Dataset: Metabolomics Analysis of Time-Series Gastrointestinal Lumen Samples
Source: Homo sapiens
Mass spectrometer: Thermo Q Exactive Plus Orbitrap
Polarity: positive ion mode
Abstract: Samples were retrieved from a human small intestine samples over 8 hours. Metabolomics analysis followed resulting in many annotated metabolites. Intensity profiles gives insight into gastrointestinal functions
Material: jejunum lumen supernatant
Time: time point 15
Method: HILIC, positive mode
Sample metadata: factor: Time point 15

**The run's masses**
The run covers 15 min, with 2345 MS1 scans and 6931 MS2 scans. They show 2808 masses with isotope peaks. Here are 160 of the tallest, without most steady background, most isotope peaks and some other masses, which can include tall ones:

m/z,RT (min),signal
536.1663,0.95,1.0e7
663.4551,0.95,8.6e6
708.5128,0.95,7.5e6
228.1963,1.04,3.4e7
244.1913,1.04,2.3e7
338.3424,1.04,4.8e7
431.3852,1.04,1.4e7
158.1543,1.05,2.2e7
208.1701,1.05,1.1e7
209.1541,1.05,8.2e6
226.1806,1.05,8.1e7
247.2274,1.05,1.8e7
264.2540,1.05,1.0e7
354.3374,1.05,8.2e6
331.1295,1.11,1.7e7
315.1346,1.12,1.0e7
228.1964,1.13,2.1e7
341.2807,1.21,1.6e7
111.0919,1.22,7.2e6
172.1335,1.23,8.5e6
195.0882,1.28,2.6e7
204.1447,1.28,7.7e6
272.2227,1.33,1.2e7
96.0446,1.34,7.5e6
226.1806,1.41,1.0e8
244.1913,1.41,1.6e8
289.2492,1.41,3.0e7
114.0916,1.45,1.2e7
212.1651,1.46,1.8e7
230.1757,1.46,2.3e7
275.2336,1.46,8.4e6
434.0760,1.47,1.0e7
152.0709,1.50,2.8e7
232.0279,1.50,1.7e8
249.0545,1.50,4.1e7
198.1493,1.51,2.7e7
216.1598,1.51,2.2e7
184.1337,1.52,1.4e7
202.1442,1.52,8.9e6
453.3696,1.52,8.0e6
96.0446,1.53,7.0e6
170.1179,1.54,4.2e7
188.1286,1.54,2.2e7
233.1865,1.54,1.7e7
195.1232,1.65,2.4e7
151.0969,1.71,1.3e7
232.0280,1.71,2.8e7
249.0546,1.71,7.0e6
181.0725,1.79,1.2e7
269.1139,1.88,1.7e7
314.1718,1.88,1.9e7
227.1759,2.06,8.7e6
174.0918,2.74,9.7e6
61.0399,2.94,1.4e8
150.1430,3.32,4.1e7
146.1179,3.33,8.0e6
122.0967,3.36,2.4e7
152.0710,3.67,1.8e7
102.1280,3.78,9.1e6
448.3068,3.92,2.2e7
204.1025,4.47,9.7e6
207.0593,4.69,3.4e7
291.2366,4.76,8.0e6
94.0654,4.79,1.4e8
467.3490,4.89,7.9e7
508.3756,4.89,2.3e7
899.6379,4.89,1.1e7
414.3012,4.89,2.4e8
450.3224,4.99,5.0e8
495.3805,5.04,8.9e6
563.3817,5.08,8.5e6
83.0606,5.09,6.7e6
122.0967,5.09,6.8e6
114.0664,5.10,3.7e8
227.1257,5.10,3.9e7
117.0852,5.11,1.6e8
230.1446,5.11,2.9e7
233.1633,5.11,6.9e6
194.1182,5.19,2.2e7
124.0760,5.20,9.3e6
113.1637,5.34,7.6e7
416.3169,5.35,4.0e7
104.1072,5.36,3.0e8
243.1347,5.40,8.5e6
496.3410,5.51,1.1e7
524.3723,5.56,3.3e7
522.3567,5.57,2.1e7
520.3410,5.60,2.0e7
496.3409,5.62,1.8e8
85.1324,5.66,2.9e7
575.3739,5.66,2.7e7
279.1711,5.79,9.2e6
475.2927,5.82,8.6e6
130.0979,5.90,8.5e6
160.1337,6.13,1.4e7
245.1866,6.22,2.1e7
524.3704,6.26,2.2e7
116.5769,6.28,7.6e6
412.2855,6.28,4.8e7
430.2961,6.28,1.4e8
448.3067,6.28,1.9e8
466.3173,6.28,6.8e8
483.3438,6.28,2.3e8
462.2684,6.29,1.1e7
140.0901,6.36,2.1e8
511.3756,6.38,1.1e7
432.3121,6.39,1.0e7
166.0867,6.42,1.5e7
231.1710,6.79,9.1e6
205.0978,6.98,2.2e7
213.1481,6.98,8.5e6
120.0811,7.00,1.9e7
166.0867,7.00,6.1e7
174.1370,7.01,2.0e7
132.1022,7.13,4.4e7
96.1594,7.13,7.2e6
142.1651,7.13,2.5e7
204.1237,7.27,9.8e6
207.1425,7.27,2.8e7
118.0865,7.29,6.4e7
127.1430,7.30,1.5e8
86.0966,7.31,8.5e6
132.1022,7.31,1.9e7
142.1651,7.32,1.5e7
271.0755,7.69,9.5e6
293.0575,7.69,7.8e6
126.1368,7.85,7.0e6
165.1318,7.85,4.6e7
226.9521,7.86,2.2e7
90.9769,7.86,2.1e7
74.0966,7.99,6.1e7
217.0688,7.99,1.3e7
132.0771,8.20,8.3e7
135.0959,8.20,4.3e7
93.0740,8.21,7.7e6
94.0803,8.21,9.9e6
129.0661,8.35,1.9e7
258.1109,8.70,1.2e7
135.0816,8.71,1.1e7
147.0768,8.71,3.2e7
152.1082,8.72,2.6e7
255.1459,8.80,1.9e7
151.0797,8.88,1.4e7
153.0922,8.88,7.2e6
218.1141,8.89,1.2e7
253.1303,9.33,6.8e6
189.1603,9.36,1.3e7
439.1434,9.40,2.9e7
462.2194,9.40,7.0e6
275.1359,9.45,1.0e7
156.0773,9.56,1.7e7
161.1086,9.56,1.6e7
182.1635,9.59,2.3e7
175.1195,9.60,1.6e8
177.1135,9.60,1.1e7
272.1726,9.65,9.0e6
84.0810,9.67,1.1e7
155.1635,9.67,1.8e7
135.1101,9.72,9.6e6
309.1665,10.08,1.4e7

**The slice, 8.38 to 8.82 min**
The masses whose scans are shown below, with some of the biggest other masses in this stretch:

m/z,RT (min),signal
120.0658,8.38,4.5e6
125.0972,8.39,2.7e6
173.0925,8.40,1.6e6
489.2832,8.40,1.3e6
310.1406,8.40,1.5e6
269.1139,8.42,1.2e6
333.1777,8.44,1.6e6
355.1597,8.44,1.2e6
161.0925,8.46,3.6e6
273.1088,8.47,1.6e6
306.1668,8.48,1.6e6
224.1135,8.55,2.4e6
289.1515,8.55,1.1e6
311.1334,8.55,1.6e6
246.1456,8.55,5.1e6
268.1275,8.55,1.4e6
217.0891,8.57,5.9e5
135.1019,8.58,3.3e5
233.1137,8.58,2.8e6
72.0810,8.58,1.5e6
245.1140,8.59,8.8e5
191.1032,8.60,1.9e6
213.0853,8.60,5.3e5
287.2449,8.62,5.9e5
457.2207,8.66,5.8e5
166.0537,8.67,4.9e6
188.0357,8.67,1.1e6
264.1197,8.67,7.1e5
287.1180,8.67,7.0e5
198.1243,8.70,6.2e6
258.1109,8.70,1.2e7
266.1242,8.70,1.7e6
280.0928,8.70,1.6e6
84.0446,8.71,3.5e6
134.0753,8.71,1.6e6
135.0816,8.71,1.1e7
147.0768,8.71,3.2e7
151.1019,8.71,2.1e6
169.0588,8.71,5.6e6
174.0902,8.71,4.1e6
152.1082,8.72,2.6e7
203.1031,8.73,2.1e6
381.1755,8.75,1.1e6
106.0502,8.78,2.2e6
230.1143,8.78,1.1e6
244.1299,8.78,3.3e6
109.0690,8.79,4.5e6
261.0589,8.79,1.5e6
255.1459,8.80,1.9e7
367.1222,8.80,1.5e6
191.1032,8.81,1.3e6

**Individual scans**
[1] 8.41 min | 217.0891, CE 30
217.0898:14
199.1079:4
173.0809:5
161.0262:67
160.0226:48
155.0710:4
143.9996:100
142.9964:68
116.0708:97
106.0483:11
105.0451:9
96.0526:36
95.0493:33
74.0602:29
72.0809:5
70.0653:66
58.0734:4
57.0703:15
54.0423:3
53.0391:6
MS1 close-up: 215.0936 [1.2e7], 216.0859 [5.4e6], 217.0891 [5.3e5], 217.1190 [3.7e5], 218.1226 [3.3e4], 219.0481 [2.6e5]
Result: Mass differences fit C4H8 to 161.0262. Small ions: 95.0493 C6H7O+, 57.0703 C4H9+, 53.0391 C4H5+. No confident formula. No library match.

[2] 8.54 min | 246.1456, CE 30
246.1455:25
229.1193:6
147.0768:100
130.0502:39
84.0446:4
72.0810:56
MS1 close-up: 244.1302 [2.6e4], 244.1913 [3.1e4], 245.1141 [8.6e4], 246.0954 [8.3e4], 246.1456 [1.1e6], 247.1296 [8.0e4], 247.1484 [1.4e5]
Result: Tentatively H-Val-Gln-OH, CC(C)C(N)C(=O)NC(CCC(N)=O)C(=O)O or a related isomer (C10H19N3O4, [M+H]+). Confidence 0.65. Likely class: Carboxylic acids and derivatives.
Assigned peaks: 72.0810 = C4H10N+; 130.0502 = C5H8NO3+; 147.0768 = C5H11N2O3+ (loss of C5H9NO); 229.1193 = C10H17N2O4+ (loss of NH3); 246.1455 = C10H20N3O4+ precursor

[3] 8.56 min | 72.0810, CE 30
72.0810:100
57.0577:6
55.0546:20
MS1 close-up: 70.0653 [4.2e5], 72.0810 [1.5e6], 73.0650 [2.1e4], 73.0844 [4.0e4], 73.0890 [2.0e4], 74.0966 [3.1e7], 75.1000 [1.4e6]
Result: Composition C4H10N+; not identified further. May be an in-source fragment. Confidence 1.00.
Assigned peaks: 55.0546 = C4H7+ (loss of NH3); 72.0810 = C4H10N+ precursor

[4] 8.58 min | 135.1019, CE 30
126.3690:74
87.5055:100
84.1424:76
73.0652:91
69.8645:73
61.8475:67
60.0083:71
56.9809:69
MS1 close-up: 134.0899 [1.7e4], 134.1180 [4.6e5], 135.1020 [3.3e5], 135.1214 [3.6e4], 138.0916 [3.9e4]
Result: Ion C6H15O3+, likely [M+H]+ of C6H14O3; structure open. Some main peaks are unassigned, so the spectrum may be mixed.

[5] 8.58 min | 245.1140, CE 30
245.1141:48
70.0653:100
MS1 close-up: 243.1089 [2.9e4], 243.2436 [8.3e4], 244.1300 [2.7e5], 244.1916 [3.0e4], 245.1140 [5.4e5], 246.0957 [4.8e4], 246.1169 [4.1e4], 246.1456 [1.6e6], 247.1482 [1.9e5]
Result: Likely Prolylglutamic acid, O=C(O)CCC(NC(=O)C1CCCN1)C(=O)O or a close isomer (C10H16N2O5, [M+H]+). Confidence 0.80. Likely class: Carboxylic acids and derivatives.
Assigned peaks: 70.0653 = C4H8N+; 245.1141 = C10H17N2O5+ precursor

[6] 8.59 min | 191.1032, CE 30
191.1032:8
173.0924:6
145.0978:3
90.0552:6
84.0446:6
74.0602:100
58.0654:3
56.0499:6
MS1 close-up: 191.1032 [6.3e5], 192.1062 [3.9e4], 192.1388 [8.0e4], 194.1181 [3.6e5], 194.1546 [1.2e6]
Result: Tentatively H-thr-ala-oh, CC(NC(=O)C(N)C(C)O)C(=O)O or a related isomer (C7H14N2O4, [M+H]+). Confidence 0.65. Likely class: Carboxylic acids and derivatives.
Assigned peaks: 56.0499 = C3H6N+; 74.0602 = C3H8NO+; 84.0446 = C4H6NO+; 90.0552 = C3H8NO2+; 173.0924 = C7H13N2O3+ (loss of H2O); 191.1032 = C7H15N2O4+ precursor

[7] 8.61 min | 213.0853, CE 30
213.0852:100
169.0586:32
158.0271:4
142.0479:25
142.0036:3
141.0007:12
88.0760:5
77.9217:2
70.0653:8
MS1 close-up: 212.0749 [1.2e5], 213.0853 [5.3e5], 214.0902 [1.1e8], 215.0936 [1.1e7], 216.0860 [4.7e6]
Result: Comes out with scan 6, and together they fit one molecule, C7H14N2O4, as [M+H]+ there and [M+Na]+ here. Without that clue: Small ions: 88.0760 C4H10NO+, 70.0653 C4H8N+. Possible markers: 70.0653 (proline immonium). No confident formula. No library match.

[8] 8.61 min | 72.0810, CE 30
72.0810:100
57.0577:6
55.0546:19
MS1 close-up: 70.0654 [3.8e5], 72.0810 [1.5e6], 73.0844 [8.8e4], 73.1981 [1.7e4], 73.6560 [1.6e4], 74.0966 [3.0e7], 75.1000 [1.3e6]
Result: Composition C4H10N+; not identified further. May be an in-source fragment. Confidence 1.00.
Assigned peaks: 55.0546 = C4H7+ (loss of NH3); 72.0810 = C4H10N+ precursor

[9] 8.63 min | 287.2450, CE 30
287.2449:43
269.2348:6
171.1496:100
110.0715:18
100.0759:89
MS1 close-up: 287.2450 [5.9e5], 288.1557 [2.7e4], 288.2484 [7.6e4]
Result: Likely N1,N12-Diacetylspermine, CC(=O)NCCCNCCCCNCCCNC(C)=O (C14H30N4O2, [M+H]+). Confidence 0.72. Likely class: Carboximidic acids and derivatives.
Assigned peaks: 100.0759 = C5H10NO+ (piece *CCCNC(C)=O); 110.0715 = C5H8N3+; 171.1496 = C9H19N2O+ (piece *CCCCNCCCNC(C)=O); 269.2348 = C14H29N4O+ (loss of H2O); 287.2449 = C14H31N4O2+ precursor
Chance of each structure for C14H30N4O2 [M+H]+: N1,N12-Diacetylspermine, CC(=O)NCCCNCCCCNCCCNC(C)=O 72%; none of these 28%

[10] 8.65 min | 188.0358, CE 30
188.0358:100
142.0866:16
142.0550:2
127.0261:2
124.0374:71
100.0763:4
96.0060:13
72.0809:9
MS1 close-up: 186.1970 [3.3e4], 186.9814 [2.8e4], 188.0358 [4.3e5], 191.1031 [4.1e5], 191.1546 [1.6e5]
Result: Likely Methionine sulfoxide, C[S+]([O-])CCC(N)C(=O)O or a close isomer (C5H11NO3S, [M+Na]+). Confidence 0.75.
Assigned peaks: 72.0809 = C4H10N+; 96.0060 = C2H3NNaO2+ (loss of C3H8OS); 100.0763 = C5H10NO+ (loss of HNaO2S); 124.0374 = C4H7NNaO2+ (loss of CH4OS); 188.0358 = C5H11NNaO3S+ precursor
Chance of each structure for C5H11NO3S [M+Na]+: Methionine sulfoxide, C[S+]([O-])CCC(N)C(=O)O 21%; none of these 79%

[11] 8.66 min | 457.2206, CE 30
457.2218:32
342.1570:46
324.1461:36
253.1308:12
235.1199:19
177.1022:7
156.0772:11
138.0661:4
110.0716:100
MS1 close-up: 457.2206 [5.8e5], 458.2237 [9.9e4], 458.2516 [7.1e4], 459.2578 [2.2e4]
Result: Tentative composition C22H29N6O5+. Confidence 0.62.
Assigned peaks: 110.0716 = C5H8N3+; 138.0661 = C6H8N3O+; 156.0772 = C6H10N3O2+; 177.1022 = C10H13N2O+; 235.1199 = C11H15N4O2+; 253.1308 = C11H17N4O3+; 324.1461 = C17H18N5O2+; 342.1570 = C17H20N5O3+; 457.2218 = C22H29N6O5+ precursor

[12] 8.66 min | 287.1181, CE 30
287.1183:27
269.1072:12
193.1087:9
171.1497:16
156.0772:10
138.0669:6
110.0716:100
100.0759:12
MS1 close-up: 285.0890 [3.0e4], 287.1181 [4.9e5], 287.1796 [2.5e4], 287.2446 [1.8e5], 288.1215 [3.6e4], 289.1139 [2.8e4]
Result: Ion C11H19N4O3S+, likely [M+H]+ of C11H18N4O3S; structure open. Confidence 0.93. Likely class: Carboxylic acids and derivatives.
Assigned peaks: 100.0759 = C5H10NO+; 110.0716 = C5H8N3+; 138.0669 = C6H8N3O+; 156.0772 = C6H10N3O2+; 171.1497 = C9H19N2O+; 193.1087 = C9H13N4O+ (loss of C2H6O2S); 269.1072 = C11H17N4O2S+ (loss of H2O); 287.1183 = C11H19N4O3S+ precursor

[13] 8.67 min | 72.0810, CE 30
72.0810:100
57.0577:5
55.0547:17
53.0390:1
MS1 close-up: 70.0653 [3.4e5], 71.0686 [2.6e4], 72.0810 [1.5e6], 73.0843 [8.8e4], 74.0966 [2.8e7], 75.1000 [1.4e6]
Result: Composition C4H10N+; not identified further. May be an in-source fragment. Confidence 1.00.
Assigned peaks: 55.0547 = C4H7+ (loss of NH3); 72.0810 = C4H10N+ precursor

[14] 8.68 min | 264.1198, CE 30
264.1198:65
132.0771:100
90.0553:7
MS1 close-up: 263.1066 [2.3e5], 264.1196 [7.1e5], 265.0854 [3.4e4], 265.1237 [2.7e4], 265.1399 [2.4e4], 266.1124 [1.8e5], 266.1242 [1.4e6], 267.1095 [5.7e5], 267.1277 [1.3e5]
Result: Tentative composition C9H18N3O6+. Confidence 0.77.
Assigned peaks: 90.0553 = C3H8NO2+; 132.0771 = C4H10N3O2+; 264.1198 = C9H18N3O6+ precursor

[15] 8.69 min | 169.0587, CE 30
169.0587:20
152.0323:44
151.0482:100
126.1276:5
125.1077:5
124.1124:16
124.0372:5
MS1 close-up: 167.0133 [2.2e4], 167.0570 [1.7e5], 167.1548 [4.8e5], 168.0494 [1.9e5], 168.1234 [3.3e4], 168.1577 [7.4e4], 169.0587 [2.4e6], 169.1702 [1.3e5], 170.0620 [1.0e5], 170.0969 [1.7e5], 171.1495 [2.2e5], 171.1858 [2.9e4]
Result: Likely Glutamine, NC(=O)CCC(N)C(=O)O (C5H10N2O3, [M+Na]+). Confidence 0.86. Likely class: Carboxylic acids and derivatives.
Assigned peaks: 124.0372 = C4H7NNaO2+ (loss of CH3NO); 151.0482 = C5H8N2NaO2+ (loss of H2O); 152.0323 = C5H7NNaO3+ (loss of NH3); 169.0587 = C5H10N2NaO3+ precursor
Chance of each structure for C5H10N2O3 [M+Na]+: Glutamine, NC(=O)CCC(N)C(=O)O 86%; Isoglutamine, NC(=O)C(N)CCC(=O)O 3%; none of these 11%

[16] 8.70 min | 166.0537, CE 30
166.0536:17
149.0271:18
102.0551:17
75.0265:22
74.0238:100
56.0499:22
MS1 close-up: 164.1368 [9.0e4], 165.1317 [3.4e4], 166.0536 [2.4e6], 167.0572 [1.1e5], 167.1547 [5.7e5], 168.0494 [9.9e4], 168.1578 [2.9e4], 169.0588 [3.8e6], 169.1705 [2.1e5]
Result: Elutes with scan 10, and together they fit one molecule, C5H11NO3S, as [M+Na]+ there and [M+H]+ here. C5H11NO3S, seen as [M+H]+. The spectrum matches Methionine sulfoxide, CS(=O)CCC(N)C(=O)O (MSI level 2).
Assigned peaks: 56.0499 = C3H6N+; 74.0238 = C2H4NO2+ (loss of C3H8OS); 102.0551 = C4H8NO2+ (piece *CCC(N)C(=O)O); 149.0271 = C5H9O3S+ (loss of NH3); 166.0536 = C5H12NO3S+ precursor

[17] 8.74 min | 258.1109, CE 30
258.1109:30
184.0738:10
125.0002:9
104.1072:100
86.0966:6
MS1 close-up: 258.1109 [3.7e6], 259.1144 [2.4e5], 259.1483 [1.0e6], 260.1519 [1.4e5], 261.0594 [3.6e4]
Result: [M+H]+, C8H20NO6P, C[N+](C)(C)CCOP(=O)([O-])OCC(O)CO, Glycero-3-phosphocholine [level 2].
Assigned peaks: 86.0966 = C5H12N+; 104.1072 = C5H14NO+; 125.0002 = C2H6O4P+; 184.0738 = C5H15NO4P+ (loss of C3H6O2); 258.1109 = C8H21NO6P+ precursor

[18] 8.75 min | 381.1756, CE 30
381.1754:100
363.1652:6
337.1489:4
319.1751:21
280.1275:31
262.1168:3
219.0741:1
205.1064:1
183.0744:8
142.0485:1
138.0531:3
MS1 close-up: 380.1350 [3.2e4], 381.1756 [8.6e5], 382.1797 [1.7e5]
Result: Ion C15H26N4NaO6+, likely [M+Na]+ of C15H26N4O6; structure open. Confidence 0.99.
Assigned peaks: 138.0531 = C5H9NNaO2+; 183.0744 = C6H12N2NaO3+; 262.1168 = C11H17N3NaO3+; 280.1275 = C11H19N3NaO4+; 319.1751 = C14H24N4NaO3+ (loss of CH2O3); 337.1489 = C13H22N4NaO5+ (loss of C2H4O); 363.1652 = C15H24N4NaO5+ (loss of H2O); 381.1754 = C15H26N4NaO6+ precursor
Chance of each structure for C15H26N4O6 [M+Na]+: CC(N)C(=O)NC(C)C(=O)N1CCCC1C(=O)NC(C(=O)O)C(C)O (in silico) 16%; none of these 84%

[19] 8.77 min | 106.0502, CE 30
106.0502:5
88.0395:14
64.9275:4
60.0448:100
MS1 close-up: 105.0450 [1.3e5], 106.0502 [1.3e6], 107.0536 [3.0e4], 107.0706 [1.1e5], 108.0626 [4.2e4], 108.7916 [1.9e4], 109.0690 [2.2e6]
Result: Composition C3H8NO3+; not identified further. Confidence 1.00. Likely class: Carboxylic acids and derivatives.
Assigned peaks: 60.0448 = C2H6NO+ (loss of CH2O2); 88.0395 = C3H6NO2+ (loss of H2O); 106.0502 = C3H8NO3+ precursor

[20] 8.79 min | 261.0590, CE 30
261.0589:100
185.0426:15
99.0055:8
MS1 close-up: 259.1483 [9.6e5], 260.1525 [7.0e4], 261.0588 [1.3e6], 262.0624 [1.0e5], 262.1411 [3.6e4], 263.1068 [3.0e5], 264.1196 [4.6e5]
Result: Composition C8H14NaO8+; not identified further. Confidence 0.97.
Assigned peaks: 99.0055 = C2H4NaO3+; 185.0426 = C6H10NaO5+ (loss of C2H4O3); 261.0589 = C8H14NaO8+ precursor

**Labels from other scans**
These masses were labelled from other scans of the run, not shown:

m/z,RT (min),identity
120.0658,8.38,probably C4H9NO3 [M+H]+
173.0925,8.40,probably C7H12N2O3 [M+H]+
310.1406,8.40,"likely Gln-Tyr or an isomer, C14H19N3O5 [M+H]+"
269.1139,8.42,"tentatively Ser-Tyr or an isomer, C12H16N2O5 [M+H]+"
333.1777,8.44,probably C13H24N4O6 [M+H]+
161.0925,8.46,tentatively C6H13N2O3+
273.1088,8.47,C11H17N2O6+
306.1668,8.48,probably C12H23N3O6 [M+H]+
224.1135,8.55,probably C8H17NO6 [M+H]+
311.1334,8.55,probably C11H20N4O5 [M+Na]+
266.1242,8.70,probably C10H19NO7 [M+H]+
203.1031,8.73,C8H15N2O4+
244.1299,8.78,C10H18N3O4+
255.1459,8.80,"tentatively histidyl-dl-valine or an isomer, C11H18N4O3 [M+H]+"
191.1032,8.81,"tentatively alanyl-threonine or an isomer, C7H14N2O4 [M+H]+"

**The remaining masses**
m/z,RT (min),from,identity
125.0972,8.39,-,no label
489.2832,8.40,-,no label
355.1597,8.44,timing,probably [M+Na]+ of the molecule that gives 333.1777 (C13H24N4O6)
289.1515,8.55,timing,probably [M+H]+ of the molecule that gives 311.1334 (C11H20N4O5)
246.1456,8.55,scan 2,"tentatively H-Val-Gln-OH or an isomer, C10H19N3O4 [M+H]+"
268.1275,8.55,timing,probably [M+Na]+ of the molecule that gives 246.1456 (tentatively H-Val-Gln-OH or an isomer)
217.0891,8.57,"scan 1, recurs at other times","no label (perhaps background, or a peak's tail)"
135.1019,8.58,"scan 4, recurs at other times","probably C6H14O3 [M+H]+ (the spectrum may be mixed) (perhaps background, or a peak's tail)"
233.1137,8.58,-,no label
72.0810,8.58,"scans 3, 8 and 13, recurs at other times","C4H10N+ (perhaps background, or a peak's tail)"
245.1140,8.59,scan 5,"likely Prolylglutamic acid or an isomer, C10H16N2O5 [M+H]+"
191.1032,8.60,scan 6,"tentatively H-thr-ala-oh or an isomer, C7H14N2O4 [M+H]+"
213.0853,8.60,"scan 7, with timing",probably [M+Na]+ of the molecule that gives 191.1032 (tentatively H-thr-ala-oh or an isomer)
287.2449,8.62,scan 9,"likely N1,N12-Diacetylspermine, C14H30N4O2 [M+H]+"
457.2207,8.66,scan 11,tentatively C22H29N6O5+
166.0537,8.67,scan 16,"putatively Methionine sulfoxide, C5H11NO3S [M+H]+"
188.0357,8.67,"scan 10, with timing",probably [M+Na]+ of the molecule that gives 166.0537 (putatively Methionine sulfoxide)
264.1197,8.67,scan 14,tentatively C9H18N3O6+
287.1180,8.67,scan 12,probably C11H18N4O3S [M+H]+
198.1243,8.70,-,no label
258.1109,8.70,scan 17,"putatively Glycero-3-phosphocholine, C8H20NO6P [M+H]+"
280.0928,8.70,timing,probably [M+Na]+ of the molecule that gives 258.1109 (putatively Glycero-3-phosphocholine)
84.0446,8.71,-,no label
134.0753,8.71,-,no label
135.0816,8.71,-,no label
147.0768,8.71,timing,probably [M+H]+ of the molecule that gives 169.0588 (likely Glutamine)
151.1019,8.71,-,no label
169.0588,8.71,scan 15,"likely Glutamine, C5H10N2O3 [M+Na]+"
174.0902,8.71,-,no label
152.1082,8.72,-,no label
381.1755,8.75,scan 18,probably C15H26N4O6 [M+Na]+
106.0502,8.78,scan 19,C3H8NO3+
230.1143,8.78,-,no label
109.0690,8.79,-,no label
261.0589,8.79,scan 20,C8H14NaO8+
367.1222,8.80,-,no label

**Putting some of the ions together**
- At 8.44 min, 2 masses probably come from one molecule, C13H24N4O6: 333.1777 [M+H]+ and 355.1597 [M+Na]+.
- At 8.55 min, 2 masses probably come from one molecule, C11H20N4O5: 311.1334 [M+Na]+ and 289.1515 [M+H]+.
- At 8.55 min, 2 masses probably come from one molecule, tentatively H-Val-Gln-OH or an isomer (C10H19N3O4): 246.1456 [M+H]+ and 268.1275 [M+Na]+.
- At 8.60 min, 2 masses probably come from one molecule, tentatively H-thr-ala-oh or an isomer (C7H14N2O4): 191.1032 [M+H]+ and 213.0853 [M+Na]+.
- At 8.67 min, 2 masses probably come from one molecule, putatively Methionine sulfoxide (C5H11NO3S): 166.0537 [M+H]+ and 188.0357 [M+Na]+.
- At 8.70 min, 2 masses probably come from one molecule, putatively Glycero-3-phosphocholine (C8H20NO6P): 258.1109 [M+H]+ and 280.0928 [M+Na]+.
- At 8.71 min, 2 masses probably come from one molecule, likely Glutamine (C5H10N2O3): 169.0588 [M+Na]+ and 147.0768 [M+H]+.